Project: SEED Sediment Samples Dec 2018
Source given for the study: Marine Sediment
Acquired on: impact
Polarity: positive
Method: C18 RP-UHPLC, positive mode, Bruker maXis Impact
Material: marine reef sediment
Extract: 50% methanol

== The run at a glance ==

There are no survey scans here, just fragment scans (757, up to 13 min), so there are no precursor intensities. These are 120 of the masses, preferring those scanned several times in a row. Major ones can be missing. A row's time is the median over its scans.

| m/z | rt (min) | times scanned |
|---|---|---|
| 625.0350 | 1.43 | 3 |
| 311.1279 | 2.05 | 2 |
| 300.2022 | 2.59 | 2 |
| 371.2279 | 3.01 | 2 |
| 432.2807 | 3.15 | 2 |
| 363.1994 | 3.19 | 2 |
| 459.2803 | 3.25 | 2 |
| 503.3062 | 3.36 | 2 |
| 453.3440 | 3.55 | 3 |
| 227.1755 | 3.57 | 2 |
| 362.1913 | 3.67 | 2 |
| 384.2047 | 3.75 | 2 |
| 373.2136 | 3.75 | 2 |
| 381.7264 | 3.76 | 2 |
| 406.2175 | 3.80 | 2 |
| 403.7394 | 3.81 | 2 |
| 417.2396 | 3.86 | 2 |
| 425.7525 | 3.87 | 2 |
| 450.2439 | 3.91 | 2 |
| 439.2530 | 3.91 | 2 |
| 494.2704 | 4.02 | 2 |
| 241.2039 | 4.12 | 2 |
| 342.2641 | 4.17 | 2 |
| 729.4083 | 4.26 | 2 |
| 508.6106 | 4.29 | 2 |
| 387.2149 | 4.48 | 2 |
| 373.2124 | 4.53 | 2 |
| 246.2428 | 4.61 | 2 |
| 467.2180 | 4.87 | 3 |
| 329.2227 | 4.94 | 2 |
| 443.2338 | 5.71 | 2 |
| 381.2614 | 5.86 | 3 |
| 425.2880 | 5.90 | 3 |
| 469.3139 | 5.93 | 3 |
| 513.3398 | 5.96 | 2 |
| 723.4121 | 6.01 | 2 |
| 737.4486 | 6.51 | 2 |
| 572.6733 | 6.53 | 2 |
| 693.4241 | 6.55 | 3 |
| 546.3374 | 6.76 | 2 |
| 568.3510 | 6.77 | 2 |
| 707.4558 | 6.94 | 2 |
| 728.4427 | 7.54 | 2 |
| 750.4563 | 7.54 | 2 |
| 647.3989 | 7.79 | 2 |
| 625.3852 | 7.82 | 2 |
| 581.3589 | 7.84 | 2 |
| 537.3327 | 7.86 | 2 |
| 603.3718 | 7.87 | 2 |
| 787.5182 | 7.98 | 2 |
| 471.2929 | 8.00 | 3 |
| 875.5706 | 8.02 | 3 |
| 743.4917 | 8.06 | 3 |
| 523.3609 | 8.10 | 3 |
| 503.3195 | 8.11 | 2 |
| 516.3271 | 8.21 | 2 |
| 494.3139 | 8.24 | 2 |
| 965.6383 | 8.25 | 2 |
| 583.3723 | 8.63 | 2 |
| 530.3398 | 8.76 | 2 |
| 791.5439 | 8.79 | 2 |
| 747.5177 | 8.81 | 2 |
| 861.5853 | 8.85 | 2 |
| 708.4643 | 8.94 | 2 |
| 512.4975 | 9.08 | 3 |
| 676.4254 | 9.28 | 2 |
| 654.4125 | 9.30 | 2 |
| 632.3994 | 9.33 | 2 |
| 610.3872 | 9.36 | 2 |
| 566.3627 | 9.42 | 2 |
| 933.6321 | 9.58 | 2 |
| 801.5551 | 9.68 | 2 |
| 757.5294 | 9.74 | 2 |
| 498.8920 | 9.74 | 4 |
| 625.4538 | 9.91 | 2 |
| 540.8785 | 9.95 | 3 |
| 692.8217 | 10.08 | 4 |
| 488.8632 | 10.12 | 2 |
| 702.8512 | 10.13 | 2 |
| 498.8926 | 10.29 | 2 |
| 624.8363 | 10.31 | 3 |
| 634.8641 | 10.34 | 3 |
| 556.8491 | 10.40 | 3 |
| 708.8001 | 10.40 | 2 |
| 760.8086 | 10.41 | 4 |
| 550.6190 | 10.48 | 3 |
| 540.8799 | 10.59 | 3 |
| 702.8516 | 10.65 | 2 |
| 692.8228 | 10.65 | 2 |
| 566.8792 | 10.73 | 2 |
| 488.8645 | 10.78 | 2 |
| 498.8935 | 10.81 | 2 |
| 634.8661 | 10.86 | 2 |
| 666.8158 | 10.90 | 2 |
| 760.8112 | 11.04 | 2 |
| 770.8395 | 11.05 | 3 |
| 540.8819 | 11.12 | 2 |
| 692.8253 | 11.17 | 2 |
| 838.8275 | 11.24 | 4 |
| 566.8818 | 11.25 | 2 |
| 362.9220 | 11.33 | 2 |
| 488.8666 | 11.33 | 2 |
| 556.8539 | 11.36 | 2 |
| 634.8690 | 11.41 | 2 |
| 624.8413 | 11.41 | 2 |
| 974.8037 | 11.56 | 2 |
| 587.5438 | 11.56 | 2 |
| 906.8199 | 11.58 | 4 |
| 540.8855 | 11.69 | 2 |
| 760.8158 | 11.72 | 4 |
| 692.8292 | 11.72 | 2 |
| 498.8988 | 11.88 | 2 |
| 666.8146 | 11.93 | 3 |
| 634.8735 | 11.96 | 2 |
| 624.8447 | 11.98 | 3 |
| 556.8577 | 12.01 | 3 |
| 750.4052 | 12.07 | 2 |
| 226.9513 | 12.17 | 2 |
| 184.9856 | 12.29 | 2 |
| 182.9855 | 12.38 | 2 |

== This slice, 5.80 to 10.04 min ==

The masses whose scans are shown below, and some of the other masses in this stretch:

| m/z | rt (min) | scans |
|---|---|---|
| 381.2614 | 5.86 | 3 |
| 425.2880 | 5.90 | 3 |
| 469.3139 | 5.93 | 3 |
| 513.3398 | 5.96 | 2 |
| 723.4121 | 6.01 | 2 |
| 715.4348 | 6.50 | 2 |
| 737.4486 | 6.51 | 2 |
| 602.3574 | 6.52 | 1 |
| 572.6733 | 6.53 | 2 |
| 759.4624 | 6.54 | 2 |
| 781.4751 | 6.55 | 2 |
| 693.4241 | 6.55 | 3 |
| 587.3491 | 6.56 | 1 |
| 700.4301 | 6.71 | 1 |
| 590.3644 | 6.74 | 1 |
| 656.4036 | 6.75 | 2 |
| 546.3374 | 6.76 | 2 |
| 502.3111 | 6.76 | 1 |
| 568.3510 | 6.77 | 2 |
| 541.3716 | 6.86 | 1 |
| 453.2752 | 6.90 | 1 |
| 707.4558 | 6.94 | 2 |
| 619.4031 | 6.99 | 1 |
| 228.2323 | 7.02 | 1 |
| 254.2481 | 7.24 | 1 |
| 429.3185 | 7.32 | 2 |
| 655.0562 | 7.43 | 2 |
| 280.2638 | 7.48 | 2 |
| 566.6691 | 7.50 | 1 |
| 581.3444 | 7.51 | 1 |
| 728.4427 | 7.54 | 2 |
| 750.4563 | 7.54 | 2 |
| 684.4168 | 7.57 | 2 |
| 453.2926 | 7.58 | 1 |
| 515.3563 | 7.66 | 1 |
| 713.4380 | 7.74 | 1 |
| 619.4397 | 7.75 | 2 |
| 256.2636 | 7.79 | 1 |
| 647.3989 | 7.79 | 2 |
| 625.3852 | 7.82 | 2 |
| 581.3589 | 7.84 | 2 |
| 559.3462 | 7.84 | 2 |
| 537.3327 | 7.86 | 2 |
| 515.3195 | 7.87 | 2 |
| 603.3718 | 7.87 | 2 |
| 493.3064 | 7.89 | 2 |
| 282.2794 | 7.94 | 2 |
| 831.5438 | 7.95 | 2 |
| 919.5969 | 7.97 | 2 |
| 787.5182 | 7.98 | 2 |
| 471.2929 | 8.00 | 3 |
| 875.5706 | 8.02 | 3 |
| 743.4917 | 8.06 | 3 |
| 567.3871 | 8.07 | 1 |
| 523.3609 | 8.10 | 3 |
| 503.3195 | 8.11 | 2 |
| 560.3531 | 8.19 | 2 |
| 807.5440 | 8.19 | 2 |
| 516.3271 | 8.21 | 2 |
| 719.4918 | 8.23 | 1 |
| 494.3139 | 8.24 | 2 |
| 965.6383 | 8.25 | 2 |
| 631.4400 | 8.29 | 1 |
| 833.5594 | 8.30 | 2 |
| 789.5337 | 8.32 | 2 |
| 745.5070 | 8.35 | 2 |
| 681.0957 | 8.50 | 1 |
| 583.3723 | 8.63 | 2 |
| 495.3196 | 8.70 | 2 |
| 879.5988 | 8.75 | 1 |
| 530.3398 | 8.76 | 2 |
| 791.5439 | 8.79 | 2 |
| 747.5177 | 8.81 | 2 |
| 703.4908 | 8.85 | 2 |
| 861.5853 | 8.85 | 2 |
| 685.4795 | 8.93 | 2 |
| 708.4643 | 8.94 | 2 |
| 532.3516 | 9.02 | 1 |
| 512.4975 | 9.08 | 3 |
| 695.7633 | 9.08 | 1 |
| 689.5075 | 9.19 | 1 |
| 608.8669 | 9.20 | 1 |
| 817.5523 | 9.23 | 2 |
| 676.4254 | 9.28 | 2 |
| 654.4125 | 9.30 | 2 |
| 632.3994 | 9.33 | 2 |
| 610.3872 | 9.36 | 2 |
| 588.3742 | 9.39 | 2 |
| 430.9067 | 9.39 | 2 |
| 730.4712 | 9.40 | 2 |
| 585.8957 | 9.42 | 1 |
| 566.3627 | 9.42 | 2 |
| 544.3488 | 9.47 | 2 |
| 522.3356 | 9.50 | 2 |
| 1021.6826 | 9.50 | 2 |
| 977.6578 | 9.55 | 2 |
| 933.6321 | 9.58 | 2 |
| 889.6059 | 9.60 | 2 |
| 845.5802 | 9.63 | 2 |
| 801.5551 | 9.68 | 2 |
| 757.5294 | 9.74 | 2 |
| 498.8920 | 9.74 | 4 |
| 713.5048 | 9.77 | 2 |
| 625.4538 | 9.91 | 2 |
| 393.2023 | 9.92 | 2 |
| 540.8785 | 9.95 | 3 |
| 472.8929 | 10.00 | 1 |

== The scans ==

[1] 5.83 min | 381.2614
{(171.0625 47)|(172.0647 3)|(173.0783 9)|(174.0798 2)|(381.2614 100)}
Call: Ion formula probably C20H38NaO5+. Estimated probability 0.67.
Peaks: 171.0625: C6H12NaO4+; 173.0783: C6H14NaO4+; 381.2614: precursor

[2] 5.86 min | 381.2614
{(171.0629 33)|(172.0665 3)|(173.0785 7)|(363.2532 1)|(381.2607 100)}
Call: Ion formula probably C20H38NaO5+. Estimated probability 0.67.
Peaks: 171.0629: C6H12NaO4+; 173.0785: C6H14NaO4+; 381.2607: precursor

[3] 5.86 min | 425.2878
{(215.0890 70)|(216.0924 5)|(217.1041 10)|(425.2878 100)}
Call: Likely formula C22H42O6 ([M+Na]+, ion C22H42NaO6+). Estimated probability 0.75.
Peaks: 215.0890: C8H16NaO5+; 217.1041: C8H18NaO5+; 425.2878: precursor

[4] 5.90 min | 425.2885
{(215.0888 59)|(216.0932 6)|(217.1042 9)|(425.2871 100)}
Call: Likely formula C22H42O6 ([M+Na]+, ion C22H42NaO6+). Estimated probability 0.75.
Peaks: 215.0888: C8H16NaO5+; 217.1042: C8H18NaO5+; 425.2871: precursor

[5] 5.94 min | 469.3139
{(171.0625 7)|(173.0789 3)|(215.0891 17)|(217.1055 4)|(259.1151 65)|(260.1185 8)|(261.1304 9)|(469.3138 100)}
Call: Ranked ion formulas (unconfirmed): C24H46NaO7+ 0.55. If right, neutral C24H46O7, [M+Na]+. Assuming C24H46NaO7+: fragments: 261.1304 C10H22NaO6+, 259.1151 C10H20NaO6+, 215.0891 C8H16NaO5+, 173.0789 C6H14NaO4+, 171.0625 C6H12NaO4+. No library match.

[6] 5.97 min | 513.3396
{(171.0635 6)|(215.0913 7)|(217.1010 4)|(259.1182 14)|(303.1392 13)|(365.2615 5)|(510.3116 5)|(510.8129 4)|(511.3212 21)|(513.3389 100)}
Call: Ion formula probably C26H50NaO8+.

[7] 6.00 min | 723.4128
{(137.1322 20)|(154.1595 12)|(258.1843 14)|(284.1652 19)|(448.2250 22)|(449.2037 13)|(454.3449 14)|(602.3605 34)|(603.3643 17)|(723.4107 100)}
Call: Likely formula C43H54N4O6 ([M+H]+, ion C43H55N4O6+). Estimated probability 0.75.
Peaks: 137.1322: C10H17+; 154.1595: C10H20N+; 258.1843: C17H24NO+; 284.1652: C18H22NO2+; 454.3449: C33H44N+; 723.4107: precursor

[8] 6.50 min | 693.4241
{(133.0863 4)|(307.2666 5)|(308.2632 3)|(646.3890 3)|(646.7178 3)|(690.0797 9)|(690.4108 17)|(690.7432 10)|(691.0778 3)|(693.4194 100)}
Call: Low-mass fragments fit 133.0863 C6H13O3+. Often a marker: 133.0863 (polyethylene glycol unit); isomers are possible. Formula: undetermined. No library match.

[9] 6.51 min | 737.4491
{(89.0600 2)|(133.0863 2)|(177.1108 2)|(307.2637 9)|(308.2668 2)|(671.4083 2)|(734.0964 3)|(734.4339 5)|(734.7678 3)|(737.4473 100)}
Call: Low-mass fragments fit 133.0863 C6H13O3+, 89.0600 C4H9O2+. Often a marker: 133.0863 (polyethylene glycol unit), 89.0600 (polyethylene glycol unit); isomers are possible. Formula: undetermined. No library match.

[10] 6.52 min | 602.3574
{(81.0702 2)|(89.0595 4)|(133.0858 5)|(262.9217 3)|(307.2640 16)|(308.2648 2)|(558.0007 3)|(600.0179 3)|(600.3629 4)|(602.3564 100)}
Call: Low-mass fragments fit 133.0858 C6H13O3+, 89.0595 C4H9O2+, 81.0702 C6H9+. Often a marker: 133.0858 (polyethylene glycol unit), 89.0595 (polyethylene glycol unit); isomers are possible. Formula: undetermined. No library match.

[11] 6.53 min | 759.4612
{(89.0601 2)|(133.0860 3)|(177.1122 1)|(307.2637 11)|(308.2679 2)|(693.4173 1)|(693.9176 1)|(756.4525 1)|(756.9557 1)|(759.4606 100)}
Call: Low-mass fragments fit 133.0860 C6H13O3+, 89.0601 C4H9O2+. Often a marker: 133.0860 (polyethylene glycol unit), 89.0601 (polyethylene glycol unit); isomers are possible. Formula: undetermined. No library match.

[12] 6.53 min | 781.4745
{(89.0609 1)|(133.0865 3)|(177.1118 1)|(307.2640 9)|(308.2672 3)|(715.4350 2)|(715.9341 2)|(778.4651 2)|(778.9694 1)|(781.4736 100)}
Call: Ion formula probably C42H69O13+. A better scan would help confirm this.

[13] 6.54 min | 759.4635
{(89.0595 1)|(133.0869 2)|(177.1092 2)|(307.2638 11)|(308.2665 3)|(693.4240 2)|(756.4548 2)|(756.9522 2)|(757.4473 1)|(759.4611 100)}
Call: Low-mass fragments fit 89.0595 C4H9O2+. Formula: undetermined. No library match.

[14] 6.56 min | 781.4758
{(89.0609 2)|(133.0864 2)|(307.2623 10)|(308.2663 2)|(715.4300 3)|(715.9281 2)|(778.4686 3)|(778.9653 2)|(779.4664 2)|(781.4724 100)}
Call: Ion formula probably C42H69O13+. A better scan would help confirm this.

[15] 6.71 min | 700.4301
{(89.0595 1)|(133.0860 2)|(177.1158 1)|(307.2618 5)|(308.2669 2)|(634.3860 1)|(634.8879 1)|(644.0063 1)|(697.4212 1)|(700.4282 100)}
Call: Low-mass fragments fit 133.0860 C6H13O3+, 89.0595 C4H9O2+. Often a marker: 133.0860 (polyethylene glycol unit), 89.0595 (polyethylene glycol unit); isomers are possible. Formula: undetermined. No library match.

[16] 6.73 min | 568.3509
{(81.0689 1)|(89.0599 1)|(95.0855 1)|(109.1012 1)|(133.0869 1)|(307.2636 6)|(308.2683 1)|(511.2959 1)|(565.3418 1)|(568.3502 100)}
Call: Low-mass fragments fit 109.1012 C8H13+, 95.0855 C7H11+, 89.0599 C4H9O2+. Often a marker: 89.0599 (polyethylene glycol unit); isomers are possible. Formula: undetermined. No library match.

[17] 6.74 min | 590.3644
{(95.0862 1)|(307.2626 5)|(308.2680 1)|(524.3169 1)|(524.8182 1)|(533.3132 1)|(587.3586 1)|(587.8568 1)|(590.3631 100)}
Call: Ranked ion formulas (unconfirmed): C31H53NNaO8+ 0.10. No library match.

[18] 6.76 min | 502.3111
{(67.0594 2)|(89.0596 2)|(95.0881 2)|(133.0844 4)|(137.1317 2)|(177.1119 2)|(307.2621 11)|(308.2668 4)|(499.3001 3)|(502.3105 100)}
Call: Low-mass fragments fit 137.1317 C10H17+, 89.0596 C4H9O2+. Often a marker: 89.0596 (polyethylene glycol unit); isomers are possible. Formula: undetermined. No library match.

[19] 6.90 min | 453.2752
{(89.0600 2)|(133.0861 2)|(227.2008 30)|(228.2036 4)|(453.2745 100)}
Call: Tentatively Repaglinide, CCOc1cc(CC(=O)NC(CC(C)C)c2ccccc2N2CCCCC2)ccc1C(=O)O (C27H36N2O4, [M+H]+). A better scan would help confirm this. Estimated probability 0.56.
Peaks: 227.2008: C14H27O2+; 453.2745: precursor
Chance of each structure for C27H36N2O4 [M+H]+: Repaglinide, CCOc1cc(CC(=O)NC(CC(C)C)c2ccccc2N2CCCCC2)ccc1C(=O)O, p=0.56; not listed, p=0.44

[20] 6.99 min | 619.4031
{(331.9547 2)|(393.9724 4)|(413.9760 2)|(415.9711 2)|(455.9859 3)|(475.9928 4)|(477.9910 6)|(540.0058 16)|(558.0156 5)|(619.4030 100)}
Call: Ion formula probably C30H60NaO11+.

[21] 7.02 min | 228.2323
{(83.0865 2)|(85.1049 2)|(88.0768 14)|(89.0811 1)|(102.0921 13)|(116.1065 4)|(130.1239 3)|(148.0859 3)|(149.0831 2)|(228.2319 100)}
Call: The ion is C14H30NO+. A better scan would help confirm this.

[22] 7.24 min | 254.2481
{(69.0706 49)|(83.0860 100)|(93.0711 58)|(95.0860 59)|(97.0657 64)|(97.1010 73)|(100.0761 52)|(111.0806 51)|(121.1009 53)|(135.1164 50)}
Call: Likely formula C16H31NO ([M+H]+, ion C16H32NO+). Estimated probability 0.72. Class: Fatty Acyls.
Peaks: 69.0706: C5H9+; 83.0860: C6H11+; 95.0860: C7H11+; 97.1010: C7H13+; 100.0761: C5H10NO+; 111.0806: C7H11O+; 121.1009: C9H13+; 135.1164: C10H15+

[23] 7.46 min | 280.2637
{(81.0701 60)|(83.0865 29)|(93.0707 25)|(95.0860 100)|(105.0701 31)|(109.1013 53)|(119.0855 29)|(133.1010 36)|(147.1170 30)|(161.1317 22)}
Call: Tentatively the lipid FA 18:2 amide (C18H33NO, [M+H]+). Estimated probability 0.56.
Peaks: 81.0701: C6H9+; 93.0707: C7H9+; 95.0860: C7H11+; 105.0701: C8H9+; 109.1013: C8H13+; 119.0855: C9H11+; 133.1010: C10H13+; 147.1170: C11H15+

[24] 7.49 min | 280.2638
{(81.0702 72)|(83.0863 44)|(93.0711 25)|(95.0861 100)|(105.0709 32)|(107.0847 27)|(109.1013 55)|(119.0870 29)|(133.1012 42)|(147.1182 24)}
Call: Tentatively the lipid FA 18:2 amide (C18H33NO, [M+H]+). Estimated probability 0.55.
Peaks: 81.0702: C6H9+; 83.0863: C6H11+; 95.0861: C7H11+; 107.0847: C8H11+; 109.1013: C8H13+; 133.1012: C10H13+

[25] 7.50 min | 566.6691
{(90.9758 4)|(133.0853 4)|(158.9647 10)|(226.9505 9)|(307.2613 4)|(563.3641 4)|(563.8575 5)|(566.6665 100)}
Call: Likely inorganic or metal-containing ion. A better scan would help confirm this. Estimated probability 0.78.

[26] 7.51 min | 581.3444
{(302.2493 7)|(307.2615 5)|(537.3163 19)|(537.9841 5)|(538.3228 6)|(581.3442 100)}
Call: Ion formula probably C33H50NaO7+. Estimated probability 0.80.
Peaks: 307.2615: C18H36NaO2+; 537.3163: C31H46NaO6+ (C2H4O lost); 581.3442: precursor

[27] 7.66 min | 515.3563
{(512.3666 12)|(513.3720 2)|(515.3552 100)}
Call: Ion formula probably C26H52NaO8+.

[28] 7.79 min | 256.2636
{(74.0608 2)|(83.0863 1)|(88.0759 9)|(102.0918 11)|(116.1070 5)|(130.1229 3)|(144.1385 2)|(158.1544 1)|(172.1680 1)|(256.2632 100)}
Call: [M+H]+ of C16H33NO; probably Palmitamide, CCCCCCCCCCCCCCCC(N)=O or a near isomer. Estimated probability 0.75. Class: Fatty Acyls.
Peaks: 74.0608: C3H8NO+; 83.0863: C6H11+; 88.0759: C4H10NO+; 102.0918: C5H12NO+; 116.1070: C6H14NO+; 130.1229: C7H16NO+; 144.1385: C8H18NO+; 158.1544: C9H20NO+ (C7H14 lost); 256.2632: precursor

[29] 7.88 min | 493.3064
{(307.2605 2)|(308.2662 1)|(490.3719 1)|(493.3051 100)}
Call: Ion formula probably C30H41N2O4+. A better scan would help confirm this.

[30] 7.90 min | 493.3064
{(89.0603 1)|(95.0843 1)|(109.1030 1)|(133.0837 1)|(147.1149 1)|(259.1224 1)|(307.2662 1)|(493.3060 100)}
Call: Ion formula probably C30H41N2O4+. A better scan would help confirm this.

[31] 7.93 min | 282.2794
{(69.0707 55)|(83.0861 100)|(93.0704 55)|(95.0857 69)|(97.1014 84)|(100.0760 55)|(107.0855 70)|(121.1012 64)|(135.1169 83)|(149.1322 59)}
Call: Tentatively the lipid FA 18:1 amide (C18H35NO, [M+H]+). Estimated probability 0.51.
Peaks: 69.0707: C5H9+; 83.0861: C6H11+; 93.0704: C7H9+; 95.0857: C7H11+; 97.1014: C7H13+; 100.0760: C5H10NO+; 107.0855: C8H11+; 121.1012: C9H13+; 135.1169: C10H15+; 149.1322: C11H17+

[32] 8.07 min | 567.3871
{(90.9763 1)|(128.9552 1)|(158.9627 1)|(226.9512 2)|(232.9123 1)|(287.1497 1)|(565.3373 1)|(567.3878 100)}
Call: Ion formula probably C30H56NaO8+.

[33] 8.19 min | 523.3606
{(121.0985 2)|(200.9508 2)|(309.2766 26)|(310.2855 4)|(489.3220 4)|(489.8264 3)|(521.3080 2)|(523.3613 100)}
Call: Ranked ion formulas (unconfirmed): C28H52NaO7+ 0.25. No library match.

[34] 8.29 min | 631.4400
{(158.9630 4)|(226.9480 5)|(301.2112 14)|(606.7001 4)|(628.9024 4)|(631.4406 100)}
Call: Ion formula probably C32H64NaO10+. Another ion of the same compound would help confirm this.

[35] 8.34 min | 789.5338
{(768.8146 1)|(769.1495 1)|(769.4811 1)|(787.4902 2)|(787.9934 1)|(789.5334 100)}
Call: Ion formula probably C40H78NaO13+. Another ion of the same compound would help confirm this.

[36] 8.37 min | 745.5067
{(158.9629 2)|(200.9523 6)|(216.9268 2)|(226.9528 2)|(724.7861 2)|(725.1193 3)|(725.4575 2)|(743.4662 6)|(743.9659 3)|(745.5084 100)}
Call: Ion formula probably C38H74NaO12+. Another ion of the same compound would help confirm this.

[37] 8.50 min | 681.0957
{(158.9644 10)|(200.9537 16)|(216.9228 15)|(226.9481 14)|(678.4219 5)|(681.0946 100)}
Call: Likely inorganic or metal-containing ion. Estimated probability 0.65.

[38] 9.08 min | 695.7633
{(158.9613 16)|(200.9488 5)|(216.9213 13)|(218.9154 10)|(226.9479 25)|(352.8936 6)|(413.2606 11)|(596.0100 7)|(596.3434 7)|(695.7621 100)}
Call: Likely inorganic or metal-containing ion. Estimated probability 0.80.

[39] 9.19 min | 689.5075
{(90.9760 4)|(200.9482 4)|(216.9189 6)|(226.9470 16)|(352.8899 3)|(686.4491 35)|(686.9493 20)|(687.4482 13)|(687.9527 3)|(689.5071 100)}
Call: Likely inorganic or metal-containing ion. Estimated probability 0.80.

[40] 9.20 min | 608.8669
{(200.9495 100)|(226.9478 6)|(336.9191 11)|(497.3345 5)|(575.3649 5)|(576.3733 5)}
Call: Likely inorganic or metal-containing ion. Estimated probability 0.80.

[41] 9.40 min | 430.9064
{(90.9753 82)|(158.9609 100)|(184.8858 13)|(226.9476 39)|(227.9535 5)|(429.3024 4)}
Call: Likely inorganic or metal-containing ion. Estimated probability 0.80.

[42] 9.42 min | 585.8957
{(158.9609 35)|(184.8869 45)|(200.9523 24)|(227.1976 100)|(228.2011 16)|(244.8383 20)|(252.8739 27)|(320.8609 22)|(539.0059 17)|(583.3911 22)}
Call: Likely inorganic or metal-containing ion. Estimated probability 0.65.

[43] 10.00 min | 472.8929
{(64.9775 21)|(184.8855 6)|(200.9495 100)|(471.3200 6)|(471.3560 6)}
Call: Likely inorganic or metal-containing ion. Estimated probability 0.80.

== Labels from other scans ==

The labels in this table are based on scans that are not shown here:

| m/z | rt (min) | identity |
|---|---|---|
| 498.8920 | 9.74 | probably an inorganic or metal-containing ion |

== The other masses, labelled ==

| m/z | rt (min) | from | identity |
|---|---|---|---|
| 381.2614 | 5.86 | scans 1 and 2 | tentatively C20H38NaO5+, in a PEG-type series, so probably a contaminant |
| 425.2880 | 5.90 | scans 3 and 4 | probably C22H42O6 [M+Na]+, in a PEG-type series, so probably a contaminant |
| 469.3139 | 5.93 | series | probably an ethoxylated polymer, in a series 44.026 Da apart in neutral mass |
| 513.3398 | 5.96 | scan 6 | tentatively C26H50NaO8+, in a PEG-type series, so probably a contaminant |
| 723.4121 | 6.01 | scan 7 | probably C43H54N4O6 [M+H]+ |
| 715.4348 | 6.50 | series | probably an ethoxylated polymer, in a series 44.026 Da apart in neutral mass |
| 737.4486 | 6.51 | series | probably an ethoxylated polymer, in a series 44.026 Da apart in neutral mass |
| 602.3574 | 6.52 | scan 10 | not assigned |
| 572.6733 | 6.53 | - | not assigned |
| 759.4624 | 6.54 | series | probably an ethoxylated polymer, in a series 44.026 Da apart in neutral mass |
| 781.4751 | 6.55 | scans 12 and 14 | tentatively C42H69O13+, in a PEG-type series, so probably a contaminant |
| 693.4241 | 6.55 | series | probably an ethoxylated polymer, in a series 44.026 Da apart in neutral mass |
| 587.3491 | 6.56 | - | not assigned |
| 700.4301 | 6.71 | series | probably an ethoxylated polymer, in a series 44.026 Da apart in neutral mass |
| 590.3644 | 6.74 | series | probably an ethoxylated polymer, in a series 44.026 Da apart in neutral mass |
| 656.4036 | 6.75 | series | probably an ethoxylated polymer, in a series 44.026 Da apart in neutral mass |
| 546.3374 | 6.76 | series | probably an ethoxylated polymer, in a series 44.026 Da apart in neutral mass |
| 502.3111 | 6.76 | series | probably an ethoxylated polymer, in a series 44.026 Da apart in neutral mass |
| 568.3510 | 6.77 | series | probably an ethoxylated polymer, in a series 44.026 Da apart in neutral mass |
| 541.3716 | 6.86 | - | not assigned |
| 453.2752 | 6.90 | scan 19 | tentatively Repaglinide, C27H36N2O4 [M+H]+ |
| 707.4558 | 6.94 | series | probably an ethoxylated polymer, in a series 44.026 Da apart in neutral mass |
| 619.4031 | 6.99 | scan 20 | tentatively C30H60NaO11+, in a PEG-type series, so probably a contaminant |
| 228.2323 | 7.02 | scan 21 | probably C14H30NO+ |
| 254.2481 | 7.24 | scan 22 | probably C16H31NO [M+H]+ |
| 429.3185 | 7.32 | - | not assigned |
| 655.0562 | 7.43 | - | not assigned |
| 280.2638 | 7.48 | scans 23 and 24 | tentatively FA 18:2 amide, C18H33NO [M+H]+ |
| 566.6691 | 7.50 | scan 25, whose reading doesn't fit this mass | not assigned |
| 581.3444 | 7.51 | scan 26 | tentatively C33H50NaO7+ |
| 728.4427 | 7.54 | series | probably an ethoxylated polymer, in a series 44.026 Da apart in neutral mass |
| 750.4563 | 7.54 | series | probably an ethoxylated polymer, in a series 44.026 Da apart in neutral mass |
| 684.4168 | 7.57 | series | probably an ethoxylated polymer, in a series 44.026 Da apart in neutral mass |
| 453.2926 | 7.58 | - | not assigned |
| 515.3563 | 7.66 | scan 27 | tentatively C26H52NaO8+ |
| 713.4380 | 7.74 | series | probably an ethoxylated polymer, in a series 44.026 Da apart in neutral mass |
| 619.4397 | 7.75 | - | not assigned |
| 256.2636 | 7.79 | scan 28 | likely Palmitamide or an isomer, C16H33NO [M+H]+, usually a lab contaminant |
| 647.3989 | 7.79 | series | probably an ethoxylated polymer, in a series 44.026 Da apart in neutral mass |
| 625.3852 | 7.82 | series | probably an ethoxylated polymer, in a series 44.026 Da apart in neutral mass |
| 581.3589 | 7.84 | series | probably an ethoxylated polymer, in a series 44.026 Da apart in neutral mass |
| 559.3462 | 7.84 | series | probably an ethoxylated polymer, in a series 44.026 Da apart in neutral mass |
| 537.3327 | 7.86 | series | probably an ethoxylated polymer, in a series 44.026 Da apart in neutral mass |
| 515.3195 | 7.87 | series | probably an ethoxylated polymer, in a series 44.026 Da apart in neutral mass |
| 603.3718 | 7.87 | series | probably an ethoxylated polymer, in a series 44.026 Da apart in neutral mass |
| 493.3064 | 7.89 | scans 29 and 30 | tentatively C30H41N2O4+ |
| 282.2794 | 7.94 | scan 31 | tentatively FA 18:1 amide, C18H35NO [M+H]+, usually a lab contaminant |
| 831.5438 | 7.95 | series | probably an ethoxylated polymer, in a series 44.026 Da apart in neutral mass |
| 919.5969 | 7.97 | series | probably an ethoxylated polymer, in a series 44.026 Da apart in neutral mass |
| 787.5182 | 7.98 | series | probably an ethoxylated polymer, in a series 44.026 Da apart in neutral mass |
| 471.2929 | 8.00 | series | probably an ethoxylated polymer, in a series 44.026 Da apart in neutral mass |
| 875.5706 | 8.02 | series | probably an ethoxylated polymer, in a series 44.026 Da apart in neutral mass |
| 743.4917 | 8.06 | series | probably an ethoxylated polymer, in a series 44.026 Da apart in neutral mass |
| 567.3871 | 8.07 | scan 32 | tentatively C30H56NaO8+ |
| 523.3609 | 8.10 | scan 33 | not assigned |
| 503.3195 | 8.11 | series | probably an ethoxylated polymer, in a series 44.026 Da apart in neutral mass |
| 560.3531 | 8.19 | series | probably an ethoxylated polymer, in a series 44.026 Da apart in neutral mass |
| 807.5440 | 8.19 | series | probably an ethoxylated polymer, in a series 44.026 Da apart in neutral mass |
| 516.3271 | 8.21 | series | probably an ethoxylated polymer, in a series 44.026 Da apart in neutral mass |
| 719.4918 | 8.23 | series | probably an ethoxylated polymer, in a series 44.026 Da apart in neutral mass |
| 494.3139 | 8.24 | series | probably an ethoxylated polymer, in a series 44.026 Da apart in neutral mass |
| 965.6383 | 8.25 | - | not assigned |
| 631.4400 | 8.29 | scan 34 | tentatively C32H64NaO10+ |
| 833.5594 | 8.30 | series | probably an ethoxylated polymer, in a series 44.026 Da apart in neutral mass |
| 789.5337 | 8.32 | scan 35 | tentatively C40H78NaO13+, in a PEG-type series, so probably a contaminant |
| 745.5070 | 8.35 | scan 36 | tentatively C38H74NaO12+, in a PEG-type series, so probably a contaminant |
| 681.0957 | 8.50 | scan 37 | probably an inorganic or metal-containing ion |
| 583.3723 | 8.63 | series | probably an ethoxylated polymer, in a series 44.026 Da apart in neutral mass |
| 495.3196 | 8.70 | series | probably an ethoxylated polymer, in a series 44.026 Da apart in neutral mass |
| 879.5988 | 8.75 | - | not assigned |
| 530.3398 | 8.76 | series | probably an ethoxylated polymer, in a series 44.026 Da apart in neutral mass |
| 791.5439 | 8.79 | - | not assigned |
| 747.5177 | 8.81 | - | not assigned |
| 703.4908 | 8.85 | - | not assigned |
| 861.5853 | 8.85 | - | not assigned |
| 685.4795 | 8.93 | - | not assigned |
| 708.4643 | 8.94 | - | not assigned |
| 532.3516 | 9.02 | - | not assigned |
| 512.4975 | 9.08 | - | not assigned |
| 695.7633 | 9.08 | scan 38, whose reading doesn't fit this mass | not assigned |
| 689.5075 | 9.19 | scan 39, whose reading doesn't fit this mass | not assigned |
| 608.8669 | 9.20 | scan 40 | probably an inorganic or metal-containing ion |
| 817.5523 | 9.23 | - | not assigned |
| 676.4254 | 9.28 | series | probably an ethoxylated polymer, in a series 44.026 Da apart in neutral mass |
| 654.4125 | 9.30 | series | probably an ethoxylated polymer, in a series 44.026 Da apart in neutral mass |
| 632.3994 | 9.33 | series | probably an ethoxylated polymer, in a series 44.026 Da apart in neutral mass |
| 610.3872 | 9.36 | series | probably an ethoxylated polymer, in a series 44.026 Da apart in neutral mass |
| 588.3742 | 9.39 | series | probably an ethoxylated polymer, in a series 44.026 Da apart in neutral mass |
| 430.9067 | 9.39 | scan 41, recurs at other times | probably an inorganic or metal-containing ion (perhaps background, or a peak's tail) |
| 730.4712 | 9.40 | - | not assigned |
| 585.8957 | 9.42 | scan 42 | probably an inorganic or metal-containing ion |
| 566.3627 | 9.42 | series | probably an ethoxylated polymer, in a series 44.026 Da apart in neutral mass |
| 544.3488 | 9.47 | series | probably an ethoxylated polymer, in a series 44.026 Da apart in neutral mass |
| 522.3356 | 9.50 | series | probably an ethoxylated polymer, in a series 44.026 Da apart in neutral mass |
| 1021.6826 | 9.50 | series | probably an ethoxylated polymer, in a series 44.026 Da apart in neutral mass |
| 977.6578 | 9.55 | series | probably an ethoxylated polymer, in a series 44.026 Da apart in neutral mass |
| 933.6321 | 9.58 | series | probably an ethoxylated polymer, in a series 44.026 Da apart in neutral mass |
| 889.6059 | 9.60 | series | probably an ethoxylated polymer, in a series 44.026 Da apart in neutral mass |
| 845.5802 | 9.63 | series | probably an ethoxylated polymer, in a series 44.026 Da apart in neutral mass |
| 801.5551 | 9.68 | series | probably an ethoxylated polymer, in a series 44.026 Da apart in neutral mass |
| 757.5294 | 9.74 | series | probably an ethoxylated polymer, in a series 44.026 Da apart in neutral mass |
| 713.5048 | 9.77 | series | probably an ethoxylated polymer, in a series 44.026 Da apart in neutral mass |
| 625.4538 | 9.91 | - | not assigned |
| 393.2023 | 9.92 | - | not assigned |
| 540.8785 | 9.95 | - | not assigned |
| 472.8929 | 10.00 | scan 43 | probably an inorganic or metal-containing ion |